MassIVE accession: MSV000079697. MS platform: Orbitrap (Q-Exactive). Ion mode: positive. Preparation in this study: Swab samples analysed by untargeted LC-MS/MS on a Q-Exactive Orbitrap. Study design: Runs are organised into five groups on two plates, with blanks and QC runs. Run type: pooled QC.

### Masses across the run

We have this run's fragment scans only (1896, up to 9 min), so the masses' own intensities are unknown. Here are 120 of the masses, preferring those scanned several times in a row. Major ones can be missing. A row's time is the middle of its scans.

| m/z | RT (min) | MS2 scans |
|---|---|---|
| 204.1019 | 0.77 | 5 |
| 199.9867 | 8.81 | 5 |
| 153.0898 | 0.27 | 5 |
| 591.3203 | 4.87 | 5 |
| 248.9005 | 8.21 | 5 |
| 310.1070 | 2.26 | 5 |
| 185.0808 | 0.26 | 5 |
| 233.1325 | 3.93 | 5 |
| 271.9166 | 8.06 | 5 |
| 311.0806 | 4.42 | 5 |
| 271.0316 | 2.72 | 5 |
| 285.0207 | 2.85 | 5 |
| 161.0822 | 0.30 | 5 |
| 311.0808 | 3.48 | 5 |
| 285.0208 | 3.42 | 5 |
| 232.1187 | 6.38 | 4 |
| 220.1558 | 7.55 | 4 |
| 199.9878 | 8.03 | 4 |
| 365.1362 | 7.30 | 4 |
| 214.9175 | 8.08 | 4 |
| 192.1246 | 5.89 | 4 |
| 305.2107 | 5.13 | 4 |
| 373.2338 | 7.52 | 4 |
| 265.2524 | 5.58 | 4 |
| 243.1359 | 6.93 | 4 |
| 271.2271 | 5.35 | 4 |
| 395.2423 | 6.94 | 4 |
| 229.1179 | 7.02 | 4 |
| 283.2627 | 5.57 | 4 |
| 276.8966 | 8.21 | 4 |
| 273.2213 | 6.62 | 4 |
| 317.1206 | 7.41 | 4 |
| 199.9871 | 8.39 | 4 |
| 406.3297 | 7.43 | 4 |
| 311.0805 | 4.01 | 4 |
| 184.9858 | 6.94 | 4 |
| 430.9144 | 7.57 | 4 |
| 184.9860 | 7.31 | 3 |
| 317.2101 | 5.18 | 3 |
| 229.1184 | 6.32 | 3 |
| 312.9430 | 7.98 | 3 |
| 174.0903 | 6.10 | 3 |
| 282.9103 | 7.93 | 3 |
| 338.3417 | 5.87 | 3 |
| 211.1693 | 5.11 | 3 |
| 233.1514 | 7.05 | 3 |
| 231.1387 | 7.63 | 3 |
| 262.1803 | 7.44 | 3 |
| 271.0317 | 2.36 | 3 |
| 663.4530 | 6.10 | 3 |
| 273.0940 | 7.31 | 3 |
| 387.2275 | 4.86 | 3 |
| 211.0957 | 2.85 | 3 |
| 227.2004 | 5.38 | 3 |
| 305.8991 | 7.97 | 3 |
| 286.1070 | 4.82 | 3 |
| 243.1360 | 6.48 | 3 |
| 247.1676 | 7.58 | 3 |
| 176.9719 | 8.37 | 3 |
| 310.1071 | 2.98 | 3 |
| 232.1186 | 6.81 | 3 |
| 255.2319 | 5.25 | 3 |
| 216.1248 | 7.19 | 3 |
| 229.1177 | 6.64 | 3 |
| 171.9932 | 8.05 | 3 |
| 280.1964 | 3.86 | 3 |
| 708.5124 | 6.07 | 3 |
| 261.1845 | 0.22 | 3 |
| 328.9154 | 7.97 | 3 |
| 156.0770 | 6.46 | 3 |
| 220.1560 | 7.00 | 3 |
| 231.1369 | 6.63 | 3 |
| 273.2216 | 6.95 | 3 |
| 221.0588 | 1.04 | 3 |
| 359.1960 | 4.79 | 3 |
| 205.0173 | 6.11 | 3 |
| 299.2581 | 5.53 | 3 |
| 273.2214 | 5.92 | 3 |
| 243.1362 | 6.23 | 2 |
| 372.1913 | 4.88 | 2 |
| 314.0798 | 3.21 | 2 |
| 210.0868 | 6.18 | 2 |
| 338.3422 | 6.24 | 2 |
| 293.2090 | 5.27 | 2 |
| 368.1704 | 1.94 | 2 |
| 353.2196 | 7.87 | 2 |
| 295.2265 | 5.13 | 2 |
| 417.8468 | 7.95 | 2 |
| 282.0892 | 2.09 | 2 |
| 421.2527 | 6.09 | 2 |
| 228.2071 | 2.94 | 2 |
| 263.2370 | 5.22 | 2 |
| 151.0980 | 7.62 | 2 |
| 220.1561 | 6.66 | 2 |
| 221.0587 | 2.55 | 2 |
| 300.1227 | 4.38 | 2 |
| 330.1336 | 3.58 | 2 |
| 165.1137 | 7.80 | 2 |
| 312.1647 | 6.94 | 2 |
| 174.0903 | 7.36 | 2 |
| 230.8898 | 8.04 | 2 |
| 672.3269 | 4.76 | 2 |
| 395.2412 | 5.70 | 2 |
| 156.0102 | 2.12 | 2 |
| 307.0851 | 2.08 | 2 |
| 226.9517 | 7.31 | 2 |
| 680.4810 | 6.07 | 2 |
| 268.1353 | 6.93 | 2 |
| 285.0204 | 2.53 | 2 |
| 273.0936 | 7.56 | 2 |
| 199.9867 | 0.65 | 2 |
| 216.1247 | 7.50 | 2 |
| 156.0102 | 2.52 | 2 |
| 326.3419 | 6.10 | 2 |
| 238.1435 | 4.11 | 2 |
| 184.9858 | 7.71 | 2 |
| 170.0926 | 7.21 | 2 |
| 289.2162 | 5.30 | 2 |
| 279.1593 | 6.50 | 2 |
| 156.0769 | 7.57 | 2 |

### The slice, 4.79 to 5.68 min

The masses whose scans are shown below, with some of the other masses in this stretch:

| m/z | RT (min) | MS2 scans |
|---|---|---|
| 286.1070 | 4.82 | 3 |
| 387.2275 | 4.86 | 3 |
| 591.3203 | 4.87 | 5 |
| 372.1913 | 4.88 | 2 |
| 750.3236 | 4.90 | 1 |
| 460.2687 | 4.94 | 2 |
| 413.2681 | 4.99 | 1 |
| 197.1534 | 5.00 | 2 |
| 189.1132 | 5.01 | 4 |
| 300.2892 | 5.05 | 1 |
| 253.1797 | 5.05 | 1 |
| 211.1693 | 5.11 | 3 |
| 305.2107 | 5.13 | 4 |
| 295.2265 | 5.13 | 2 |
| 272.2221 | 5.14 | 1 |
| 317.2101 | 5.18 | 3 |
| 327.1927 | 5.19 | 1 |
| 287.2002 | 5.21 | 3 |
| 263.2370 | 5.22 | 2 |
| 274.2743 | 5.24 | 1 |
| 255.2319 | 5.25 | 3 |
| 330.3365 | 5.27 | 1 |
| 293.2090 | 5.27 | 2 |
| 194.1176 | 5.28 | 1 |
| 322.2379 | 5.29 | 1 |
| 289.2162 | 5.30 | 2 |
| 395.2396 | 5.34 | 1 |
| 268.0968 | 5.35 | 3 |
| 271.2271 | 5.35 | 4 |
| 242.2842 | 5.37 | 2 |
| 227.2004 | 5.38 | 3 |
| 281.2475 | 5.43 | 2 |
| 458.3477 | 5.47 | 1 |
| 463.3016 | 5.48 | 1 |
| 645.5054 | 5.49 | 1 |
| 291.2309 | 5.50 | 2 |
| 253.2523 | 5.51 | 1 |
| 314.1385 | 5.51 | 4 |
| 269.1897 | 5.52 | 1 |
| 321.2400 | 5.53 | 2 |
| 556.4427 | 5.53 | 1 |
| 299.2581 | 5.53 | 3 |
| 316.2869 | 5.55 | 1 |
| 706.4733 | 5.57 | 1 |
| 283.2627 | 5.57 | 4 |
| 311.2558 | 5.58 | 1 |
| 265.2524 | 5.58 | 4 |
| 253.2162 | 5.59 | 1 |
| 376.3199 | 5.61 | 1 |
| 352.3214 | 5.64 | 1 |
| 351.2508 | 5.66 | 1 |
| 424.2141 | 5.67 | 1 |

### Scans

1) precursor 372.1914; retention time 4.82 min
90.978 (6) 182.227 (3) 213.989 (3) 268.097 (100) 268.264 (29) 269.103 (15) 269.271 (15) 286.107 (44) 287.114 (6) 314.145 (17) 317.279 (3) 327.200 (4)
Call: Candidate ion formulas, none certain: C20H26N3O4+, score 0.16. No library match.

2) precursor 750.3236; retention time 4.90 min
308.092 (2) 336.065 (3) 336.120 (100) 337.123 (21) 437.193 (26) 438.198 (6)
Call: Candidate ion formulas, none certain: C39H48N3O12+, score 0.19. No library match.

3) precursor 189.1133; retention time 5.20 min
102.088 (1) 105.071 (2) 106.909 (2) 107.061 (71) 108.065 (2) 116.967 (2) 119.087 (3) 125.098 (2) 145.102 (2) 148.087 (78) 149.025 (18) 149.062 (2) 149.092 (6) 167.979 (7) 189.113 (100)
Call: Composition C10H13N4+; not identified further. This scan alone may not settle the call.
Peaks: 107.061 C6H7N2+ (loss of C4H6N2) | 148.087 C8H10N3+ (loss of C2H3N) | 189.113 C10H13N4+ precursor

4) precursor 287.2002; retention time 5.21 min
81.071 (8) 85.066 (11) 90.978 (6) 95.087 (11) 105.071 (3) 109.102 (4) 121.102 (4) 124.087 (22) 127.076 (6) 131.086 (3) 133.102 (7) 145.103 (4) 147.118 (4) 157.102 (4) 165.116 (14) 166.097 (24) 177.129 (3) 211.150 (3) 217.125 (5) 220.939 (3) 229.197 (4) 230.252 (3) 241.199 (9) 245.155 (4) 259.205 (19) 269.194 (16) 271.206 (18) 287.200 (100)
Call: Tentative composition C19H27O2+. This scan alone may not settle the call.

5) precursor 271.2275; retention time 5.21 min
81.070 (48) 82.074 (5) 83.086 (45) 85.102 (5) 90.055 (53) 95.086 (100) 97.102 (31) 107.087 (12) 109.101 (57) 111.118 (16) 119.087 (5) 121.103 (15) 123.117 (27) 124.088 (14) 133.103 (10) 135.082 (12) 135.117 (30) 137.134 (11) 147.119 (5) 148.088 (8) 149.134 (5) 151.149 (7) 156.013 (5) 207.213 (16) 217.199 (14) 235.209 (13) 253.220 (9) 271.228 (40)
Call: Ion C16H31O3+, likely [M+H]+ of C16H30O3; structure open.
Peaks: 81.070 C6H9+ | 83.086 C6H11+ | 95.086 C7H11+ | 97.102 C7H13+ | 109.101 C8H13+ | 123.117 C9H15+ | 135.117 C10H15+ | 149.134 C11H17+ | 151.149 C11H19+ | 271.228 C16H31O3+ precursor

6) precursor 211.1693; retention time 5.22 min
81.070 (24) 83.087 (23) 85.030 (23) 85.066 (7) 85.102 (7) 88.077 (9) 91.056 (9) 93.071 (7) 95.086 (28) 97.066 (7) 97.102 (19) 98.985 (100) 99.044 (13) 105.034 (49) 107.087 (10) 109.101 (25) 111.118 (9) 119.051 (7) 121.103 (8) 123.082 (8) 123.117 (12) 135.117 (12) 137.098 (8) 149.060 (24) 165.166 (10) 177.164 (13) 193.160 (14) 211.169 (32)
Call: Ion C13H23O2+, likely [M+H]+ of C13H22O2; structure open.

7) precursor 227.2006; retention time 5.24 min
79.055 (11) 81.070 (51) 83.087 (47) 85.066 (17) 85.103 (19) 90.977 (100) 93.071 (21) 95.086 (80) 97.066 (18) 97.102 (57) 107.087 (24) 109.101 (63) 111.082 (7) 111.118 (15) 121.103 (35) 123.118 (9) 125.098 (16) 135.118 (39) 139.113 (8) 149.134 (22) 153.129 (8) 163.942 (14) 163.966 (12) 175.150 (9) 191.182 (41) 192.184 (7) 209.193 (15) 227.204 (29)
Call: Composition C14H27O2+; not identified further. This scan alone may not settle the call.

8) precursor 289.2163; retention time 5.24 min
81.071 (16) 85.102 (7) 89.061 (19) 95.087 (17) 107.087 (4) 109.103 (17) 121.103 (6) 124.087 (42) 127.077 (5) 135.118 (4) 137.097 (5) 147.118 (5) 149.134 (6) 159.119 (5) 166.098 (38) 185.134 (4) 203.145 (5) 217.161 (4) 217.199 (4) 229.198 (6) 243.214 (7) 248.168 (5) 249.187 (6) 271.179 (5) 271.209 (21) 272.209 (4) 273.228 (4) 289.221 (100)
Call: No confident formula. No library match.

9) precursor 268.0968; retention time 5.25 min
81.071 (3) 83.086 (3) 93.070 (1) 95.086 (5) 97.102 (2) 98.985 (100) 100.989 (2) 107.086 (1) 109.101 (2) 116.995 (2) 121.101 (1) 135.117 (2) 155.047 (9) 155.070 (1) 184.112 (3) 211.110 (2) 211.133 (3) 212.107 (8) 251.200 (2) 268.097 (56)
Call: Composition C16H14NO3+; not identified further. This scan alone may not settle the call. Much of the strong signal is not assigned to this ion.

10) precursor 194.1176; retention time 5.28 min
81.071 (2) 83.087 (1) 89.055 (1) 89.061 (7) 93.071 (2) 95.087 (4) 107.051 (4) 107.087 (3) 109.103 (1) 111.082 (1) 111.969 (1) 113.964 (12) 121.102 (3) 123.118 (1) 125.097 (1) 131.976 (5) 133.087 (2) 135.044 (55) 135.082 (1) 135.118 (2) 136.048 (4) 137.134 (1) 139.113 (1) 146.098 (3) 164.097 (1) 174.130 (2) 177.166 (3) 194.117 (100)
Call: Composition C11H16NO2+; not identified further. This scan alone may not settle the call.
Peaks: 121.102 C9H13+ (loss of C2H3NO2) | 135.044 C8H7O2+ (loss of C3H9N) | 194.117 C11H16NO2+ precursor

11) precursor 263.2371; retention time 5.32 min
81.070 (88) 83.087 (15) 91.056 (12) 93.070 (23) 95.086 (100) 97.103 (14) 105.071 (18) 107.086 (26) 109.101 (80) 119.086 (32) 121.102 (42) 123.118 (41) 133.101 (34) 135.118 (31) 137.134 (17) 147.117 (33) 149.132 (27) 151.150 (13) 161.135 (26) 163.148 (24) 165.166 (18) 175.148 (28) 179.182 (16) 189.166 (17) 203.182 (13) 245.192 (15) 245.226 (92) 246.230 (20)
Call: Neutral losses: H2O to 245.226. Candidate ion formulas, none certain: C18H31O+, score 0.97. Assuming C18H31O+: assigned ions: 245.226 C18H29+, 175.148 C13H19+, 163.148 C12H19+, 149.132 C11H17+, 147.117 C11H15+, 133.101 C10H13+, 121.102 C9H13+, 119.086 C9H11+, 109.101 C8H13+, 107.086 C8H11+, 95.086 C7H11+, 93.070 C7H9+, 81.070 C6H9+. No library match.

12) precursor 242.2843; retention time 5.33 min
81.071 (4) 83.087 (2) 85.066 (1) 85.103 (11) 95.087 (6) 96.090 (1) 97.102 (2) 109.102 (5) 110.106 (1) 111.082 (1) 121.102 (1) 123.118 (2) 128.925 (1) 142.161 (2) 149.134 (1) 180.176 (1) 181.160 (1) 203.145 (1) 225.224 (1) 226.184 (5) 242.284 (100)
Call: Tentative composition C16H36N+. This scan alone may not settle the call.

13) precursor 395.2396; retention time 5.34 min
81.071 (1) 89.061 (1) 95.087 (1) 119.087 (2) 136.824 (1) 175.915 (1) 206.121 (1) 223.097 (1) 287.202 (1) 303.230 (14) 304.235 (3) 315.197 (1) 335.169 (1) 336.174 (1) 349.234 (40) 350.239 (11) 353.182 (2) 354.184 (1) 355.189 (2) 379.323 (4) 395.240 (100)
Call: Tentative composition C20H36NaO6+.
Peaks: 303.230 C18H32NaO2+ (loss of C2H4O4) | 349.234 C19H34NaO4+ (loss of CH2O2) | 395.240 C20H36NaO6+ precursor

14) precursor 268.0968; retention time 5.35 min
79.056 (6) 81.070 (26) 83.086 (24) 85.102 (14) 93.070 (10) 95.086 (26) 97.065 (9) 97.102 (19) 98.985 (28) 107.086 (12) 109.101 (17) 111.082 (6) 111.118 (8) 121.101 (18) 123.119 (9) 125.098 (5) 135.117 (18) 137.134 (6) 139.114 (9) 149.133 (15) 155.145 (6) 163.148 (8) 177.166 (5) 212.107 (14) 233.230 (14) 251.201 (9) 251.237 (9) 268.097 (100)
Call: Tentative composition C16H14NO3+. The call may need more than this one scan.

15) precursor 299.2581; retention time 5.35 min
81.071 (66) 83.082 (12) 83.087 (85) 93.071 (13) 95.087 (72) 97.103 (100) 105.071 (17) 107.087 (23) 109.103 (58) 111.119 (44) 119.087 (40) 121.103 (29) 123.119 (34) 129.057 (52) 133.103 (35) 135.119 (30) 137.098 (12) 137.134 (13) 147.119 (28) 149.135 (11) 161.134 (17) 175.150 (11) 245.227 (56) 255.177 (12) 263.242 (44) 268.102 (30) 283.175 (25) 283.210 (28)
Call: Composition C18H35O3+; not identified further. This scan alone may not settle the call. Much of the strong signal is not assigned to this ion.

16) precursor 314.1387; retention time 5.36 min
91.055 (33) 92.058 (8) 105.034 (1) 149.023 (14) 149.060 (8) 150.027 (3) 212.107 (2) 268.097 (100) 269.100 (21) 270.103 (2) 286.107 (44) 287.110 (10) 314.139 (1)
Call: Likely Coumarin 314, CCOC(=O)c1cc2cc3c4c(c2oc1=O)CCCN4CCC3 (C18H19NO4, [M+H]+). Likely class: Coumarins and derivatives.
Possible structures for C18H19NO4 [M+H]+ (probability): 0.88 Coumarin 314, CCOC(=O)c1cc2cc3c4c(c2oc1=O)CCCN4CCC3 | 0.12 not listed
Peaks: 91.055 C7H7+ benzyl/tropylium | 149.023 C8H5O3+ | 149.060 C9H9O2+ | 268.097 C16H14NO3+ (loss of C2H6O) | 286.107 C16H16NO4+ (loss of C2H4) | 314.139 C18H20NO4+ precursor

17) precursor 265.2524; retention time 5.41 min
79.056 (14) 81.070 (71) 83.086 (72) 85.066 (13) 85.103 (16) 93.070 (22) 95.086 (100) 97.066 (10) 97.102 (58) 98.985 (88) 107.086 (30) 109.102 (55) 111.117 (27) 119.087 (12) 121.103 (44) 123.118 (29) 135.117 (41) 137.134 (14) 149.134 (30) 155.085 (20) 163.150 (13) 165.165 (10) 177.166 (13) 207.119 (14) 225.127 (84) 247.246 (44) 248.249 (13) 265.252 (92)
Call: Composition C18H33O+; not identified further.

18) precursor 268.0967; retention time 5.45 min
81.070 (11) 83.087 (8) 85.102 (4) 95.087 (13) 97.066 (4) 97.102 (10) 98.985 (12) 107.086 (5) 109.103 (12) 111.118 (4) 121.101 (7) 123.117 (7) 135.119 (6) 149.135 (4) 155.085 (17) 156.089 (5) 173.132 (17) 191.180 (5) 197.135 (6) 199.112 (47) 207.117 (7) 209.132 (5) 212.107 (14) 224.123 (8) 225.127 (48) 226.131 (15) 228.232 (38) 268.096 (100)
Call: Tentative composition C16H14NO3+. The call may need more than this one scan.

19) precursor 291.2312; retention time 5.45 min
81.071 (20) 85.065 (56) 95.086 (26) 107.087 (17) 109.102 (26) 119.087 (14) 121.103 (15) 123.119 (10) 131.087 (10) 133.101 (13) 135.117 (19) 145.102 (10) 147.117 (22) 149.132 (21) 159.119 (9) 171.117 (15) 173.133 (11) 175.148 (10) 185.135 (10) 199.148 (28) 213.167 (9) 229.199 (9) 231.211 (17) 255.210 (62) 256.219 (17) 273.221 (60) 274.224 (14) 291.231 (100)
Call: Ion C19H31O2+, likely [M+H]+ of C19H30O2; structure open.
Peaks: 81.071 C6H9+ | 85.065 C5H9O+ | 95.086 C7H11+ | 109.102 C8H13+ | 133.101 C10H13+ | 135.117 C10H15+ | 145.102 C11H13+ | 147.117 C11H15+ | 149.132 C11H17+ | 173.133 C13H17+ | 175.148 C13H19+ | 231.211 C17H27+ (loss of C2H4O2) | 256.219 C19H28+• | 273.221 C19H29O+ (loss of H2O) | 291.231 C19H31O2+ precursor

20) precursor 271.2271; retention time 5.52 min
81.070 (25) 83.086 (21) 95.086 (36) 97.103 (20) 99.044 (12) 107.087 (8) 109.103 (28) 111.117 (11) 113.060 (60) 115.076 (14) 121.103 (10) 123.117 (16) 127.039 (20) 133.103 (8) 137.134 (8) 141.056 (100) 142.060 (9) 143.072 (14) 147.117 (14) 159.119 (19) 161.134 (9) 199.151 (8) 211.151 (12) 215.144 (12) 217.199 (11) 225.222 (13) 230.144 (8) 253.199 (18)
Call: Ion C16H31O3+, likely [M+H]+ of C16H30O3; structure open.

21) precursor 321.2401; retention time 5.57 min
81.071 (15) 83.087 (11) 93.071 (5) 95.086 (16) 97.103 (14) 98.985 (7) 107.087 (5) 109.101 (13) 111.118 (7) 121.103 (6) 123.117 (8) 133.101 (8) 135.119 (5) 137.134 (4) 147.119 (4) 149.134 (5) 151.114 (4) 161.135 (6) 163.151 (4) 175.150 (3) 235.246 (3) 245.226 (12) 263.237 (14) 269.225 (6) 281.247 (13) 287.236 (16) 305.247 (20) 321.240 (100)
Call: Ion C18H34NaO3+, likely [M+Na]+ of C18H34O3; structure open.

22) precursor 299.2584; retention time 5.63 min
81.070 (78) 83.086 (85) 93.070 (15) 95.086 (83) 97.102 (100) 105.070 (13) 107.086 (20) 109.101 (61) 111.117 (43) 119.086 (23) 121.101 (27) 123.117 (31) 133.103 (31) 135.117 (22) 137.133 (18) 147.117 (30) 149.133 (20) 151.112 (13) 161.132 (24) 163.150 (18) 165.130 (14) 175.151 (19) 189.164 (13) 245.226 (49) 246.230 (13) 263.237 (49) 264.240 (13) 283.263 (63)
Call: Appears at about the same time as scan 21, and the two masses fit one molecule, C18H34O3, as [M+Na]+ there and [M+H]+ here. The ion is then C18H35O3+.
Possible structures for C18H34O3 [M+H]+ (probability): 0.31 FA 18:1+1O, CCCCCCCCC1OC1CCCCCCCC(=O)O | 0.05 10-Oxooctadecanoic acid, CCCCCCCCC(=O)CCCCCCCCC(=O)O | 0.04 12-Oxooctadecanoic acid, CCCCCCC(=O)CCCCCCCCCCC(=O)O | 0.60 not listed
Peaks: 81.070 C6H9+ | 83.086 C6H11+ | 93.070 C7H9+ | 95.086 C7H11+ | 97.102 C7H13+ | 105.070 C8H9+ | 107.086 C8H11+ | 109.101 C8H13+ | 111.117 C8H15+ | 119.086 C9H11+ | 121.101 C9H13+ | 123.117 C9H15+ | 135.117 C10H15+ | 137.133 C10H17+ | 147.117 C11H15+ | 149.133 C11H17+ | 151.112 C10H15O+ | 161.132 C12H17+ | 245.226 C18H29+ (loss of 3 H2O) | 263.237 C18H31O+ (loss of 2 H2O)

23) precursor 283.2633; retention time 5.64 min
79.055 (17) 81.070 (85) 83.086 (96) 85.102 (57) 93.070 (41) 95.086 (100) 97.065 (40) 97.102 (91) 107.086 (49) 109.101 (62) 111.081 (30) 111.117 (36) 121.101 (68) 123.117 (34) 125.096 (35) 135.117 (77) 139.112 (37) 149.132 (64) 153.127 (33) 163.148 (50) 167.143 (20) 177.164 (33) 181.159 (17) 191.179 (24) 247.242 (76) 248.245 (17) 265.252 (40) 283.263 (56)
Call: C18H34O2, [M+H]+: FA 18:1 or an isomer (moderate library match). Double-bond position and branching are not determined. Class: fatty acid.
Peaks: 95.086 C7H11+ | 97.065 C6H9O+ | 97.102 C7H13+ | 107.086 C8H11+ | 109.101 C8H13+ | 111.081 C7H11O+ | 111.117 C8H15+ | 121.101 C9H13+ | 123.117 C9H15+ | 125.096 C8H13O+ | 135.117 C10H15+ | 139.112 C9H15O+ | 149.132 C11H17+ | 153.127 C10H17O+ | 167.143 C11H19O+ | 181.159 C12H21O+ | 247.242 C18H31+ (loss of 2 H2O) | 265.252 C18H33O+ (loss of H2O) | 283.263 C18H35O2+ precursor

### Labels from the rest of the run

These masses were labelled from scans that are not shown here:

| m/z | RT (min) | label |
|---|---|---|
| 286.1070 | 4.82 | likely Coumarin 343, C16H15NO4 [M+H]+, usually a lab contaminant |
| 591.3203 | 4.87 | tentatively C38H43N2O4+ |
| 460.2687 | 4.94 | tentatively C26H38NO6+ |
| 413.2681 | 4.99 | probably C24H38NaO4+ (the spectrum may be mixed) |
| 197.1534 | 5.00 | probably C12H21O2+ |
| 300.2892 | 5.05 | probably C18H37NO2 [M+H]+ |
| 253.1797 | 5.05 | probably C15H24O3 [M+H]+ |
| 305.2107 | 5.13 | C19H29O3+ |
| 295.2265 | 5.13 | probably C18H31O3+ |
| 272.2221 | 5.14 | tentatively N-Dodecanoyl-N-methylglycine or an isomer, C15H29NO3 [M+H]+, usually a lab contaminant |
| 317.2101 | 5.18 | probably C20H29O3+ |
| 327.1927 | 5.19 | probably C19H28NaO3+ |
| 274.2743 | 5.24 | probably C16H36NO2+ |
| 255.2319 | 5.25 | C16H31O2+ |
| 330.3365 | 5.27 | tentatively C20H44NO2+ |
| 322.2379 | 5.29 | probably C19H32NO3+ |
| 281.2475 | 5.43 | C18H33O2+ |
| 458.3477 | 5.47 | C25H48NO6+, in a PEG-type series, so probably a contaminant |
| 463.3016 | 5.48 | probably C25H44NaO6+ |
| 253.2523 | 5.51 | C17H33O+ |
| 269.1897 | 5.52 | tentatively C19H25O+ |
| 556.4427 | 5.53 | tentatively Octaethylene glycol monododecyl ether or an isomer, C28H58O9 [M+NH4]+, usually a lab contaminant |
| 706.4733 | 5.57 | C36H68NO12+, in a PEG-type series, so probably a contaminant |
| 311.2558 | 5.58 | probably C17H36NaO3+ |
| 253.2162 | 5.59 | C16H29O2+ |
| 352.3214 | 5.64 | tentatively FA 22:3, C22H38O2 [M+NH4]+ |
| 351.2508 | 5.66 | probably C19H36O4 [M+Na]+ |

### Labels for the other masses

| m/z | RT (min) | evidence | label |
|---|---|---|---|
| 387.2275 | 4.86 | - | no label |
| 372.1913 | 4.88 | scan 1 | no label |
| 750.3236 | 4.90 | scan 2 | no label |
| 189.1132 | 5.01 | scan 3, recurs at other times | probably C10H13N4+ (perhaps background, or a peak's tail) |
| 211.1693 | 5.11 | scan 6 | probably C13H22O2 [M+H]+ |
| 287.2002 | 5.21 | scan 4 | tentatively C19H27O2+ |
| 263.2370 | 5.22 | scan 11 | no label |
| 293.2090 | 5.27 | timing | probably [M+Na]+ of the molecule that gives 271.2271 (C16H30O3) |
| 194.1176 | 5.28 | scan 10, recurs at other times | probably C11H16NO2+ (perhaps background, or a peak's tail) |
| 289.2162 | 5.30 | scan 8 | no label |
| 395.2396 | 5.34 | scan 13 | tentatively C20H36NaO6+ |
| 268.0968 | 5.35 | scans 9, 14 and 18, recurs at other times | probably C16H14NO3+ (the spectrum may be mixed) (perhaps background, or a peak's tail) |
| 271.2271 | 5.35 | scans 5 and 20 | probably C16H30O3 [M+H]+ |
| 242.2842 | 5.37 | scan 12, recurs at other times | tentatively C16H36N+ (perhaps background, or a peak's tail) |
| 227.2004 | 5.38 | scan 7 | probably C14H27O2+ |
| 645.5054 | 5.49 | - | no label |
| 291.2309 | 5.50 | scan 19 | probably C19H30O2 [M+H]+ |
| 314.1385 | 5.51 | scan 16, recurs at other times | likely Coumarin 314, C18H19NO4 [M+H]+, usually a lab contaminant (perhaps background, or a peak's tail) |
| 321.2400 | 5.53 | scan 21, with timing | probably [M+Na]+ of the molecule that gives 299.2581 (C18H34O3) |
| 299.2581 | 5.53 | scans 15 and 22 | probably C18H34O3 [M+H]+ |
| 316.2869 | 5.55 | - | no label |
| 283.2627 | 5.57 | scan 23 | tentatively FA 18:1 or an isomer, C18H34O2 [M+H]+ |
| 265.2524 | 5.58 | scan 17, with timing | probably [M+H-H2O]+ of the molecule that gives 283.2627 (tentatively FA 18:1 or an isomer) |
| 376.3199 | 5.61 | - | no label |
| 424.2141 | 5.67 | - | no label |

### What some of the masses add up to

- At 5.35 min, 2 masses probably come from one molecule, C16H30O3: 271.2271 [M+H]+ and 293.2090 [M+Na]+.
- At 5.53 min, 2 masses probably come from one molecule, C18H34O3: 299.2581 [M+H]+ and 321.2400 [M+Na]+.
- At 5.57 min, 2 masses probably come from one molecule, tentatively FA 18:1 or an isomer (C18H34O2): 283.2627 [M+H]+ and 265.2524 [M+H-H2O]+.